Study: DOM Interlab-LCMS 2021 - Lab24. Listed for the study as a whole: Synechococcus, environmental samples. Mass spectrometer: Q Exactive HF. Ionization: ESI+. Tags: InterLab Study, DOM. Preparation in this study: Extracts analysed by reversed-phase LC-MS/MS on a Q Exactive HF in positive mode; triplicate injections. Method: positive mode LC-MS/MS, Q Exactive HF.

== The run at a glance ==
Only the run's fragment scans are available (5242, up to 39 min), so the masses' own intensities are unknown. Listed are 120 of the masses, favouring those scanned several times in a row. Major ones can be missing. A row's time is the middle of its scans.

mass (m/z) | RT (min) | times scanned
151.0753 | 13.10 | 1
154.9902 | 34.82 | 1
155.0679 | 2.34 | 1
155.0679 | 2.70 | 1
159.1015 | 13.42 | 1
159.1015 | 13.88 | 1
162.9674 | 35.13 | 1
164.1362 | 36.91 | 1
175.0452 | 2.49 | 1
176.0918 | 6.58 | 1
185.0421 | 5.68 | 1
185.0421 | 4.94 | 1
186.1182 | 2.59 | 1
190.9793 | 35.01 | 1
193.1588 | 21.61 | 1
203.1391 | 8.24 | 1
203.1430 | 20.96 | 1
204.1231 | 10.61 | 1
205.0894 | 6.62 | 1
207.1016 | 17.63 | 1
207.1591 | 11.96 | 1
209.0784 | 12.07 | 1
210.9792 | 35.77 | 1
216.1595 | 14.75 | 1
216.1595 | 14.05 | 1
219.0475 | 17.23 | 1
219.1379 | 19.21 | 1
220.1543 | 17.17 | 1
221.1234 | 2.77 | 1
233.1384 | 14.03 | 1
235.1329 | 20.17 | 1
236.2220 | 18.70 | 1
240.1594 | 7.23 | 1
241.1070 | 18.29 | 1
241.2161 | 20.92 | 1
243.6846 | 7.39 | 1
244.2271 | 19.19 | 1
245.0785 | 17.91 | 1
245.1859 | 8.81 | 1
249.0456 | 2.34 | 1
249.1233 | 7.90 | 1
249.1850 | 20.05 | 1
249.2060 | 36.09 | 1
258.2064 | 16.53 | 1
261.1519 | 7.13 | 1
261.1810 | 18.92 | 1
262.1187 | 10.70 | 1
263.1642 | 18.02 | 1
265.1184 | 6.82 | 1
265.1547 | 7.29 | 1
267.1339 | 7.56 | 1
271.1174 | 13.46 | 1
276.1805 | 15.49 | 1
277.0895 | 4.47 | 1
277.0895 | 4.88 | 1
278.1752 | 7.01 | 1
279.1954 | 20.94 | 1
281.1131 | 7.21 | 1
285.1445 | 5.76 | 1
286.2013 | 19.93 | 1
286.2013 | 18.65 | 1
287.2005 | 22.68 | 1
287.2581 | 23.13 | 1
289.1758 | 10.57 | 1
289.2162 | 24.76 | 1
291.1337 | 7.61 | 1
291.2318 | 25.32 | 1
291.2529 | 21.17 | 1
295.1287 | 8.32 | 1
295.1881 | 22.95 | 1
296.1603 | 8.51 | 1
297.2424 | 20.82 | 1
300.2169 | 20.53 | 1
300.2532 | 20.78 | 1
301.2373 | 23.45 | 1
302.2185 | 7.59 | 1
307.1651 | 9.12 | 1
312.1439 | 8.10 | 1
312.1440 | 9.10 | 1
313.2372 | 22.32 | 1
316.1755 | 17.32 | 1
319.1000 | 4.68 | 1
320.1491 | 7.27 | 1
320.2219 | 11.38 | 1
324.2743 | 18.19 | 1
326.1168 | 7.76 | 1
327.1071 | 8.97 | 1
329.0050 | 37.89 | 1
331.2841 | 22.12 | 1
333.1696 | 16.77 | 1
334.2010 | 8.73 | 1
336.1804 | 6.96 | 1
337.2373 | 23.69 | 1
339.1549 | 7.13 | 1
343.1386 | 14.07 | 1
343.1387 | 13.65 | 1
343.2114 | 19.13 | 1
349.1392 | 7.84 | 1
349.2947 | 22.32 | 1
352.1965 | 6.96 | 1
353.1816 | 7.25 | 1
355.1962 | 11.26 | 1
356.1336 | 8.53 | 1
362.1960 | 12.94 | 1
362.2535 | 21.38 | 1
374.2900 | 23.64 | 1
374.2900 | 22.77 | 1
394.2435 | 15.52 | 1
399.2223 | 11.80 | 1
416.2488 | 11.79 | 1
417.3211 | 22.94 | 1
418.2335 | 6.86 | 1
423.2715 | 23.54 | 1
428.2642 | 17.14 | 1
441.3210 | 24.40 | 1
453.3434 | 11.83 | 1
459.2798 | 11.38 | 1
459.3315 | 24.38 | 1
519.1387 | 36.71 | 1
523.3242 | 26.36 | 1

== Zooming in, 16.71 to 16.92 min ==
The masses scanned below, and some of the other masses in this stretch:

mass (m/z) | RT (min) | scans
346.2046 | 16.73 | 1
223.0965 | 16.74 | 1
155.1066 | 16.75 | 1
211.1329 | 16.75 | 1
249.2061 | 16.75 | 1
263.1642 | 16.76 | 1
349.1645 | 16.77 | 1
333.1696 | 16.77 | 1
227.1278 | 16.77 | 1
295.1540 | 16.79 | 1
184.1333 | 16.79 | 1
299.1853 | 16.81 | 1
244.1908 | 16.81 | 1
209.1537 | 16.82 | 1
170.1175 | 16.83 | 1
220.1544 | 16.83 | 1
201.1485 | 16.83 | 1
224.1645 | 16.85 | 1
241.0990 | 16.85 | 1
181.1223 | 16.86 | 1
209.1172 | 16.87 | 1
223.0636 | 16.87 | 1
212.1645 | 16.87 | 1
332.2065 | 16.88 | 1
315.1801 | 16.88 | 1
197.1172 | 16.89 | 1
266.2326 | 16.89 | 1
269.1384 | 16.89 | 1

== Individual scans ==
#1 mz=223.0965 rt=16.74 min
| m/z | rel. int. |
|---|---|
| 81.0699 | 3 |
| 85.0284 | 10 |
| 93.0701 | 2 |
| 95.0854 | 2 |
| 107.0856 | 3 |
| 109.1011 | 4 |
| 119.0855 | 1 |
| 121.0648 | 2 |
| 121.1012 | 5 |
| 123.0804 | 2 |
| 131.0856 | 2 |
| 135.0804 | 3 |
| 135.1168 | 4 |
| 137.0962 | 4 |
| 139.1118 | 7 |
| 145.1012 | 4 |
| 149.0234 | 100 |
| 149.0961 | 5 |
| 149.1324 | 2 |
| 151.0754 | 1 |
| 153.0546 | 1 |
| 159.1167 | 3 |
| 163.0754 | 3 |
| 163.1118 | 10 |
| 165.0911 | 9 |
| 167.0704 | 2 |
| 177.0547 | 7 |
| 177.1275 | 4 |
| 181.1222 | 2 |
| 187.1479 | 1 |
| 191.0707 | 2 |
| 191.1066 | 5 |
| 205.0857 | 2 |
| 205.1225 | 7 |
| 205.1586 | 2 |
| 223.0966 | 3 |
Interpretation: The ion is C12H15O4+.

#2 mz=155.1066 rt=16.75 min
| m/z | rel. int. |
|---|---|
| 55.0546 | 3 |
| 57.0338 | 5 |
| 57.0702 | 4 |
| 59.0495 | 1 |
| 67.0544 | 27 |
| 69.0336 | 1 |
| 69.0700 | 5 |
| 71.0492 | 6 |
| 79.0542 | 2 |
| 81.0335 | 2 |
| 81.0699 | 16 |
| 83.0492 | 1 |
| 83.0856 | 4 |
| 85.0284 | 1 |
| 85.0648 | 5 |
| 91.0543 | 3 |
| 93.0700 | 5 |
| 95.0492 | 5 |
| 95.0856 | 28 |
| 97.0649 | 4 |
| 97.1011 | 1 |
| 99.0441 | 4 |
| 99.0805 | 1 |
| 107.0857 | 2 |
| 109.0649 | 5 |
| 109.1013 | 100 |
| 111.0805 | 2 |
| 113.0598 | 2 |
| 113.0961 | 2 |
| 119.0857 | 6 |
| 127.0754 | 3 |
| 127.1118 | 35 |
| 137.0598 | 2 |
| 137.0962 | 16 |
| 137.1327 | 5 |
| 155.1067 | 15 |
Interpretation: The ion is C9H15O2+.

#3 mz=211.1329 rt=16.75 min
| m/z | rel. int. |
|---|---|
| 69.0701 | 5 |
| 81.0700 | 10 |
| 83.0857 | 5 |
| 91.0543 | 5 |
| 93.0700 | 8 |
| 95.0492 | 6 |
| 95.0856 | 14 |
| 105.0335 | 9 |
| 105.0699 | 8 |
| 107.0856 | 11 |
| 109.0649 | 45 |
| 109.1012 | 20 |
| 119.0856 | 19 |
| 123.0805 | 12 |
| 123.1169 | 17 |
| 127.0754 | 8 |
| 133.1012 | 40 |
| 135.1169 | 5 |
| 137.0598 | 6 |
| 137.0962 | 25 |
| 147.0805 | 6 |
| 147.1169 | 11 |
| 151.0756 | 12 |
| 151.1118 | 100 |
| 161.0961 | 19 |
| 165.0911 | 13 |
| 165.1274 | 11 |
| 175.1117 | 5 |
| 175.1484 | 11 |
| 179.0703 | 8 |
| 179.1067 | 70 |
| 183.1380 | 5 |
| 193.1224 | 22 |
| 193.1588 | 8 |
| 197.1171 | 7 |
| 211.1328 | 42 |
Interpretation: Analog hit: Methyl jasmonate | CCC=CCC1C(=O)CCC1CC(=O)OC | [M+H]+ | delta -14.0157 | -CH2. Formula C12H18O3, [M+H]+. Likely change: one CH2 fewer (demethylated form or lower homolog). Treat the relationship as a lead only.

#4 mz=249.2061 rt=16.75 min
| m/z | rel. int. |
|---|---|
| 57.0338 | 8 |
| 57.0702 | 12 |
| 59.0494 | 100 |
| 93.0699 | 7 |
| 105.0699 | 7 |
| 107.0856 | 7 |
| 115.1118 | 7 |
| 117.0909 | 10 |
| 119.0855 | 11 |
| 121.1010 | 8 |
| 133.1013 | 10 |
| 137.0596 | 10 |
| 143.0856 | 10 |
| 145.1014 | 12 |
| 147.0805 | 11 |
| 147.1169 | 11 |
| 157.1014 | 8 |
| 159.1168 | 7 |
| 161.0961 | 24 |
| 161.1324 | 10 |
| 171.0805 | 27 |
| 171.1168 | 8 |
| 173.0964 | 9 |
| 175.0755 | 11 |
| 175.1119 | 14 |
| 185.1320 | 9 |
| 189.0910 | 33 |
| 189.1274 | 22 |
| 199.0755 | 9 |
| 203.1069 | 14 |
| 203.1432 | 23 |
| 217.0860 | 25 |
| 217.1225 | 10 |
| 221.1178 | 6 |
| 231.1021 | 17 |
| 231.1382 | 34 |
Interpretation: Likely formula C13H28O4 ([M+H]+, ion C13H29O4+).

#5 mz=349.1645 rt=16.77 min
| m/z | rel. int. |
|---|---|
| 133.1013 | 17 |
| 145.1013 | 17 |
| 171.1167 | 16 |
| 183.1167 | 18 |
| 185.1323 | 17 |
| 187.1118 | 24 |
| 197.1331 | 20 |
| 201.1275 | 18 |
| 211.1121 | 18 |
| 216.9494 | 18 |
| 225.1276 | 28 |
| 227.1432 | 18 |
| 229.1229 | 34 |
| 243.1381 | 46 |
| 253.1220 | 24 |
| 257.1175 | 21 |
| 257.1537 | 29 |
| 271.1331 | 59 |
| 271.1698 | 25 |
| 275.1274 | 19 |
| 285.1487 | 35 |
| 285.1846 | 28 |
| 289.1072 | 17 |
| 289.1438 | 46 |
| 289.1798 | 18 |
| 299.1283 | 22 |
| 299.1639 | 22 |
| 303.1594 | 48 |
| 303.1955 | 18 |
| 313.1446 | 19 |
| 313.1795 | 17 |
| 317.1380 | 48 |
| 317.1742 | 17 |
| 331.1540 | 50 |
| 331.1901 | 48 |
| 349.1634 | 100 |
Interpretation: The ion is C19H25O6+.

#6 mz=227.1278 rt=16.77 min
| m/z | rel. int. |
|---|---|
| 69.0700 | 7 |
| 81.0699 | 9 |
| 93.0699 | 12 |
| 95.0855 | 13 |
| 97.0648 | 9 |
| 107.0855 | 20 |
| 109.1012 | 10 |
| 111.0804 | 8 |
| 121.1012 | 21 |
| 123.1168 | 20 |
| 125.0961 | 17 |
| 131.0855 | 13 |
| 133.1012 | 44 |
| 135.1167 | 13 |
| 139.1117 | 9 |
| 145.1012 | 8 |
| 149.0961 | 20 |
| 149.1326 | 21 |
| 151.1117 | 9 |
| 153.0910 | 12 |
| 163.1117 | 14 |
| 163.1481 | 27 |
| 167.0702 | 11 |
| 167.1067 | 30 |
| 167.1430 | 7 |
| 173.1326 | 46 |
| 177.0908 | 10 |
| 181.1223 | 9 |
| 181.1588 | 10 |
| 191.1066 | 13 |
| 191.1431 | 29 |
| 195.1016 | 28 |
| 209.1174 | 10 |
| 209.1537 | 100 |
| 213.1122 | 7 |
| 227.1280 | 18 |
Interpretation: Precursor loses CH4O to 195.1016, 2 H2O to 191.1066, C2H4O2 to 167.1067, CH2O2 + H2O to 163.1117. Likely formula C12H18O4 ([M+H]+, ion C12H19O4+).

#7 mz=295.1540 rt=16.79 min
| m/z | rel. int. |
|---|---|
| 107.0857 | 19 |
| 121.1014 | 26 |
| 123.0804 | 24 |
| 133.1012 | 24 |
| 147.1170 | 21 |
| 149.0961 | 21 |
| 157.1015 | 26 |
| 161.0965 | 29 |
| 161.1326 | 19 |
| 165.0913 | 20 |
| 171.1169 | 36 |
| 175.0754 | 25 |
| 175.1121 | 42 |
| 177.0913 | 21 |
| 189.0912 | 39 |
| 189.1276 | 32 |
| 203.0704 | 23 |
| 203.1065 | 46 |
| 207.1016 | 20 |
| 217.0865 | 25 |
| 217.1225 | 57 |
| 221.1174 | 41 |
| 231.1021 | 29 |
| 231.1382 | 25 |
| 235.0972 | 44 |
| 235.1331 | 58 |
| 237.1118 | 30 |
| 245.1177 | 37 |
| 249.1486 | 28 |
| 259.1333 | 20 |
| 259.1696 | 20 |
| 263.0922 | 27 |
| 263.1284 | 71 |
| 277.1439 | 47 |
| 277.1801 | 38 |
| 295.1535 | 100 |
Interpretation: Likely formula C16H22O5 ([M+H]+, ion C16H23O5+).
Chance of each structure for C16H22O5 [M+H]+: 0.04 COC1=C(C)C2(O)CC(=O)OC3CCC(C)C(C1=O)C32C; 0.03 COC1OC2C=C(C)CCC3OC3(C)CC3OC(=O)C1C23; 0.03 COC12CC(C)(O)C3CCC(C(C)=O)C3C1=C(C)C(=O)O2; 0.90 none of these

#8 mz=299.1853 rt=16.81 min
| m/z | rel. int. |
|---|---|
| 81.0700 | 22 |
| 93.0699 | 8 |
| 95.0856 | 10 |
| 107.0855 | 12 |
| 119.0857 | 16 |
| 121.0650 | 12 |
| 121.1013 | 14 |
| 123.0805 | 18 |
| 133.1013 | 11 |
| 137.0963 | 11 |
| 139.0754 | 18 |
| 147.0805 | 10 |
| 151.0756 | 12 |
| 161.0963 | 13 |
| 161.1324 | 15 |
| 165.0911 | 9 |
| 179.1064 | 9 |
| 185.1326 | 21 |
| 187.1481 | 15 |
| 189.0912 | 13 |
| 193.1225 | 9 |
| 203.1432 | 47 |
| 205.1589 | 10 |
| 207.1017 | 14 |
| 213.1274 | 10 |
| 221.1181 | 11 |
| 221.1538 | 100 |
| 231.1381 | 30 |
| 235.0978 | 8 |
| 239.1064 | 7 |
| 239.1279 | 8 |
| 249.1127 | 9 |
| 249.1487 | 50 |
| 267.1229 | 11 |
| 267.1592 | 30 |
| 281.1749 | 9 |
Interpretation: The ion is C16H27O5+.

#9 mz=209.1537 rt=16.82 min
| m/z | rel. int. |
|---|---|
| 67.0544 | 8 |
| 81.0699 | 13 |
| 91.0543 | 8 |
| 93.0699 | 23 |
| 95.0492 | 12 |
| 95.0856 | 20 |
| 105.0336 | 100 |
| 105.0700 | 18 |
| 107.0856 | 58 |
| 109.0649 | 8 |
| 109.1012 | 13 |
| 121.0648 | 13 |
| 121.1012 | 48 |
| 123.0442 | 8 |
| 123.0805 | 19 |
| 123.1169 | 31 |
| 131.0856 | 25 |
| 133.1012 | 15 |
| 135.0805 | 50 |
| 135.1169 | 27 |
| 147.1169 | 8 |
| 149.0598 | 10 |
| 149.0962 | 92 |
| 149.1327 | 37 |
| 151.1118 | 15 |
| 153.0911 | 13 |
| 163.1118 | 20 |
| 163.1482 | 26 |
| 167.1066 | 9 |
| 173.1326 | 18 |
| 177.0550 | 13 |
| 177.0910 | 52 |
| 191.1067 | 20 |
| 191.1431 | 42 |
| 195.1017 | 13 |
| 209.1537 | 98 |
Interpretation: The ion is C13H21O2+.

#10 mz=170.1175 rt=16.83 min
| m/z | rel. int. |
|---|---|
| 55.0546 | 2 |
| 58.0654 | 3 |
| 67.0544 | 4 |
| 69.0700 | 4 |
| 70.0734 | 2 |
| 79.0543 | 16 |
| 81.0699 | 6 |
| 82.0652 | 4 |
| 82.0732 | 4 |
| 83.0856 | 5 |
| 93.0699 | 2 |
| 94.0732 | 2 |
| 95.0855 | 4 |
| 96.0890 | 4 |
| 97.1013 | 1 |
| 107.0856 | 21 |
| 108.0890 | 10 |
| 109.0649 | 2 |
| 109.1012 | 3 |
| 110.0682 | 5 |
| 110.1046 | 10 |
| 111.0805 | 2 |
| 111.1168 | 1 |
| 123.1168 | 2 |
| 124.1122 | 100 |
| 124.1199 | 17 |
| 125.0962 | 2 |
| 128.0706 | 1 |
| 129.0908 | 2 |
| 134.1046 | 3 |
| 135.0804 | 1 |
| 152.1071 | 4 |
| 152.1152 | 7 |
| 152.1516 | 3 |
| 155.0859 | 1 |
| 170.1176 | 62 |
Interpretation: The ion is C9H16NO2+. Possibly formed in the source.

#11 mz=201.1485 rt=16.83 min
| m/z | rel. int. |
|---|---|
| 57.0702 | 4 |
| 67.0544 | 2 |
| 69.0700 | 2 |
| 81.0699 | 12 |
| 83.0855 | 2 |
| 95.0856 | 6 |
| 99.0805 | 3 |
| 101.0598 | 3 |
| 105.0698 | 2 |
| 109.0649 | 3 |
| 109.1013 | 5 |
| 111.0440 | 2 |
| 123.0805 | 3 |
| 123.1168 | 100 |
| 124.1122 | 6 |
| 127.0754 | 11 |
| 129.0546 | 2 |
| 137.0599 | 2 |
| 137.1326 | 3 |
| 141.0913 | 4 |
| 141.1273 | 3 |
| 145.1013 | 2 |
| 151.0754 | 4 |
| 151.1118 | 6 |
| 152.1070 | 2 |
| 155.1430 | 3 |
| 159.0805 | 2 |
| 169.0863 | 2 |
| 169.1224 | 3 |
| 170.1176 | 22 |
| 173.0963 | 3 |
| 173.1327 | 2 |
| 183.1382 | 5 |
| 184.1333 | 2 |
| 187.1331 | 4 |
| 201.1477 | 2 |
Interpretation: Likely formula C11H20O3 ([M+H]+, ion C11H21O3+).

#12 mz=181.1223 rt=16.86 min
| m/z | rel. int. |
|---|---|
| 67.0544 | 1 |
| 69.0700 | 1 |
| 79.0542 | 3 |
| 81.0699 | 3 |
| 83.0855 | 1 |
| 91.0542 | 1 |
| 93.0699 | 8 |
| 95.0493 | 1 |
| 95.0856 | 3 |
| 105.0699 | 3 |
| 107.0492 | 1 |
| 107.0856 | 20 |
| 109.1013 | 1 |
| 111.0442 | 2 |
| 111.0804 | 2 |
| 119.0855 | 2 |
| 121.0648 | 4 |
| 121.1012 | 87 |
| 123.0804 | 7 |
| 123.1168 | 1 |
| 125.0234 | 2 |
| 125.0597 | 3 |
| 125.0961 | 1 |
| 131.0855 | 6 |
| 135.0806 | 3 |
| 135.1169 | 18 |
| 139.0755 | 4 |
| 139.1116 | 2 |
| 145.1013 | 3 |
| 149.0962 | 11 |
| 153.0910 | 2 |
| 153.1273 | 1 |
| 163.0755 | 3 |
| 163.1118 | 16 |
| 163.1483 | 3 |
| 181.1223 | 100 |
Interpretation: The ion is C11H17O2+. Class: Benzofurans.

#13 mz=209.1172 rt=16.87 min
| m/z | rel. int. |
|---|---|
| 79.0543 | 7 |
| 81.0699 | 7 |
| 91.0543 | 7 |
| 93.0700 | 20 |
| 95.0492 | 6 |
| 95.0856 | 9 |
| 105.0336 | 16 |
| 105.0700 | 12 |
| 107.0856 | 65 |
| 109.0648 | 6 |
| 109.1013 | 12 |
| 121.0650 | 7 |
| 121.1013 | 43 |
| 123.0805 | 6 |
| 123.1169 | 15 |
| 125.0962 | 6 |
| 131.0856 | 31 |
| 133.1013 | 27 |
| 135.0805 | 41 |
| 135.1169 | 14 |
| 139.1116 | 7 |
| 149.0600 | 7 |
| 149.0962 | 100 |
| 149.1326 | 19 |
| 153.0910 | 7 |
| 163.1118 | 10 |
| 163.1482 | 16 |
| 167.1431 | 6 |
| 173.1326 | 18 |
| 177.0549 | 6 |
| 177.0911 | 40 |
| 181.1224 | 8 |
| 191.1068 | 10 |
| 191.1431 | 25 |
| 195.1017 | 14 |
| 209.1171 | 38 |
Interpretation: The ion is C12H17O3+.

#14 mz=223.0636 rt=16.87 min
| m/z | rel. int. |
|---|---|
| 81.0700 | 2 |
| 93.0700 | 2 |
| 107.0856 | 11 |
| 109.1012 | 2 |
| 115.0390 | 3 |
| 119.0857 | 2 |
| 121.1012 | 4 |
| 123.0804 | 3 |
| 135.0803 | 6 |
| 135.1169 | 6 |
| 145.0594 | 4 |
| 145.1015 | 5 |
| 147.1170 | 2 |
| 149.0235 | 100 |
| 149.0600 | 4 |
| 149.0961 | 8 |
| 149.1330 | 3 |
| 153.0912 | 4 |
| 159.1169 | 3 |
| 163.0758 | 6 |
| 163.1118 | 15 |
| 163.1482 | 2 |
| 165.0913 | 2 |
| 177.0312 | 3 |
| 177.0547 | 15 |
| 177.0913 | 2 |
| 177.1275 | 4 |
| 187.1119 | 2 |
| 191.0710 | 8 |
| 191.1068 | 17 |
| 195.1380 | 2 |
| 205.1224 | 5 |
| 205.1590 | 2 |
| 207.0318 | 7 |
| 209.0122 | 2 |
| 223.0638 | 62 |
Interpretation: Low-mass fragments fit 135.0803 C9H11O+, 107.0856 C8H11+.

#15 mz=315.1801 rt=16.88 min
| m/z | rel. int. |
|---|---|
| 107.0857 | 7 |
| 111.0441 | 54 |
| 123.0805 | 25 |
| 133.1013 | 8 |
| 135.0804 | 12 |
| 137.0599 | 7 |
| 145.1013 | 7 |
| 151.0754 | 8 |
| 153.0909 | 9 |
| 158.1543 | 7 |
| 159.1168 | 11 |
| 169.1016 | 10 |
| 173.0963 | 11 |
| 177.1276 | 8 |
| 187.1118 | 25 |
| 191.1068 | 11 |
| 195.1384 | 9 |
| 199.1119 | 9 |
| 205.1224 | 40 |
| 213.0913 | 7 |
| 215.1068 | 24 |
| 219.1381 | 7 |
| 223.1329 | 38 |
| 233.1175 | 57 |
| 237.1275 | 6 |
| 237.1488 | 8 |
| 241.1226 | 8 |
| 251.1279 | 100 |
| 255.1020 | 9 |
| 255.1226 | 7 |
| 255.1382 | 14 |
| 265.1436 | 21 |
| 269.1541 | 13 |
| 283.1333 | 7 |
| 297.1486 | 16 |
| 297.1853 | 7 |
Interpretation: Likely formula C16H26O6 ([M+H]+, ion C16H27O6+).

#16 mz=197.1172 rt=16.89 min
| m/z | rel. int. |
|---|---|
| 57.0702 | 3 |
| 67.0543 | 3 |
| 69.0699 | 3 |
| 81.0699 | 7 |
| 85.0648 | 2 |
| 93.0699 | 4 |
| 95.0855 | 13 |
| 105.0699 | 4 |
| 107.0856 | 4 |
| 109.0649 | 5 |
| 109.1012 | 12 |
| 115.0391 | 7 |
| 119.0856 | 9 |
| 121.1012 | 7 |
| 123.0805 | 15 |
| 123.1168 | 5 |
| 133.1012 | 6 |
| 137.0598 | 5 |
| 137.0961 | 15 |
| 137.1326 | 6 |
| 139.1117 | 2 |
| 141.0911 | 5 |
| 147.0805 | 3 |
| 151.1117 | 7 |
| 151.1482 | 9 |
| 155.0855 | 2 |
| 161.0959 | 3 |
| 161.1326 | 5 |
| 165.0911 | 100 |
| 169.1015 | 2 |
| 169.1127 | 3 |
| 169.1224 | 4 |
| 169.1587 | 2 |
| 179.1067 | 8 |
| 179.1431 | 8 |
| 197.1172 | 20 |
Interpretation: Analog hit: Methyl jasmonate | CCC=CCC1C(=O)CCC1CC(=O)OC | [M+H]+ | delta -28.0313 | -C2H4. So [M+H]+ of C11H16O3. Treat the relationship as a lead only.

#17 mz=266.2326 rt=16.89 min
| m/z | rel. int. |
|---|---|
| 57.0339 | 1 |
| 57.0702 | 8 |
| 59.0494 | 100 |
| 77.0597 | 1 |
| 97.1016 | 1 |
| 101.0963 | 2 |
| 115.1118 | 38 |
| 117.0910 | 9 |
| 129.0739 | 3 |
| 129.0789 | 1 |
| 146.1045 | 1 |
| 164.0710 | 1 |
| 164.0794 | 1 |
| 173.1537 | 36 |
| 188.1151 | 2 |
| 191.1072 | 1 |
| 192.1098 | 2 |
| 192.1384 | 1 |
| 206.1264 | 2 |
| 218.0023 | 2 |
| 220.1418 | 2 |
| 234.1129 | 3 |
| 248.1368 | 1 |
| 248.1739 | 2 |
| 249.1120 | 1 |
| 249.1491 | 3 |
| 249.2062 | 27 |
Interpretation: Precursor loses NH3 to 249.2062. [M+NH4]+ of C13H28O4; a weak lead is Tri(propylene glycol) butyl ether, CCCCOCC(C)OCC(C)OCC(C)O or something close to it. Class: Organooxygen compounds.
Chance of each structure for C13H28O4 [M+NH4]+: 0.37 Tri(propylene glycol) butyl ether, CCCCOCC(C)OCC(C)OCC(C)O; 0.14 3-[3-(3-butoxypropoxy)propoxy]propan-1-ol, CCCCOCCCOCCCOCCCO; 0.49 none of these

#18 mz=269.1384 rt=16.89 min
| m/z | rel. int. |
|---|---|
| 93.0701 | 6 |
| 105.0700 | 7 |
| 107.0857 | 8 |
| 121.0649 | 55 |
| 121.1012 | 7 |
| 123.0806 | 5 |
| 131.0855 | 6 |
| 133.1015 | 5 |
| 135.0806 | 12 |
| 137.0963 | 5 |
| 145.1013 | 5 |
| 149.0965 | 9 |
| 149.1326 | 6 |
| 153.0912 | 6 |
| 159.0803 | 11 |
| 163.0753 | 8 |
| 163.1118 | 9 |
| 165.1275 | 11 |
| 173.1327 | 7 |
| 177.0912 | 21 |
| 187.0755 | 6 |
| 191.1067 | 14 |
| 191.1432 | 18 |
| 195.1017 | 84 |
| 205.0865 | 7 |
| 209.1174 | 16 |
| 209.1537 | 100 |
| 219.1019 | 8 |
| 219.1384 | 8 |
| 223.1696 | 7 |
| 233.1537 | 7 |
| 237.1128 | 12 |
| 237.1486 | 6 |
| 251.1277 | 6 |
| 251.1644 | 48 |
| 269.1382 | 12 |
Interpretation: The ion is C14H21O5+.

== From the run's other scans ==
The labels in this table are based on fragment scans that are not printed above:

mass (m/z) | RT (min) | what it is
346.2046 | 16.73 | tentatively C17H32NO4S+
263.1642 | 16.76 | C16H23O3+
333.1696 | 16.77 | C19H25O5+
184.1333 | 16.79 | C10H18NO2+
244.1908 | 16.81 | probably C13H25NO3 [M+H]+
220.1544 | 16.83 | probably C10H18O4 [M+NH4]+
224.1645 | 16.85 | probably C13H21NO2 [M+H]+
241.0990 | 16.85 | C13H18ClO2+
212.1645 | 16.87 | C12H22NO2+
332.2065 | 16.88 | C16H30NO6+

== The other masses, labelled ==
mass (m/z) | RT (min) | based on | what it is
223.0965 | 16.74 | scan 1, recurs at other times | C12H15O4+ (perhaps background, or a peak's tail)
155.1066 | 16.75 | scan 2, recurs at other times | C9H15O2+ (perhaps background, or a peak's tail)
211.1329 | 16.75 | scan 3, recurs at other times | probably C12H18O3 [M+H]+ (perhaps background, or a peak's tail)
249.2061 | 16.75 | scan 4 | probably C13H28O4 [M+H]+
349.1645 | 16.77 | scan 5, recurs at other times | C19H25O6+ (perhaps background, or a peak's tail)
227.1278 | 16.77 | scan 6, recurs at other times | probably C12H18O4 [M+H]+ (perhaps background, or a peak's tail)
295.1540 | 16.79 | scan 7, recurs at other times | probably C16H22O5 [M+H]+ (perhaps background, or a peak's tail)
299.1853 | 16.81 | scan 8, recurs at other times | C16H27O5+ (perhaps background, or a peak's tail)
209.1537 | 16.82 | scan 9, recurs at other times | C13H21O2+ (perhaps background, or a peak's tail)
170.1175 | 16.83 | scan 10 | C9H16NO2+
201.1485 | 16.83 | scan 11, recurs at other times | probably C11H20O3 [M+H]+ (perhaps background, or a peak's tail)
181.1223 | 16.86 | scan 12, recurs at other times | C11H17O2+ (perhaps background, or a peak's tail)
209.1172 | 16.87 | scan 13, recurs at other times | C12H17O3+ (perhaps background, or a peak's tail)
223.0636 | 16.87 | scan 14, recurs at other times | unlabelled (perhaps background, or a peak's tail)
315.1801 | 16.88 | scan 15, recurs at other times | probably C16H26O6 [M+H]+ (perhaps background, or a peak's tail)
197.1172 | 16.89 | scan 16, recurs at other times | probably C11H16O3 [M+H]+ (perhaps background, or a peak's tail)
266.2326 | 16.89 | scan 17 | tentatively Tri(propylene glycol) butyl ether or an isomer, C13H28O4 [M+NH4]+, usually a lab contaminant
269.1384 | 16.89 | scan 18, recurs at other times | C14H21O5+ (perhaps background, or a peak's tail)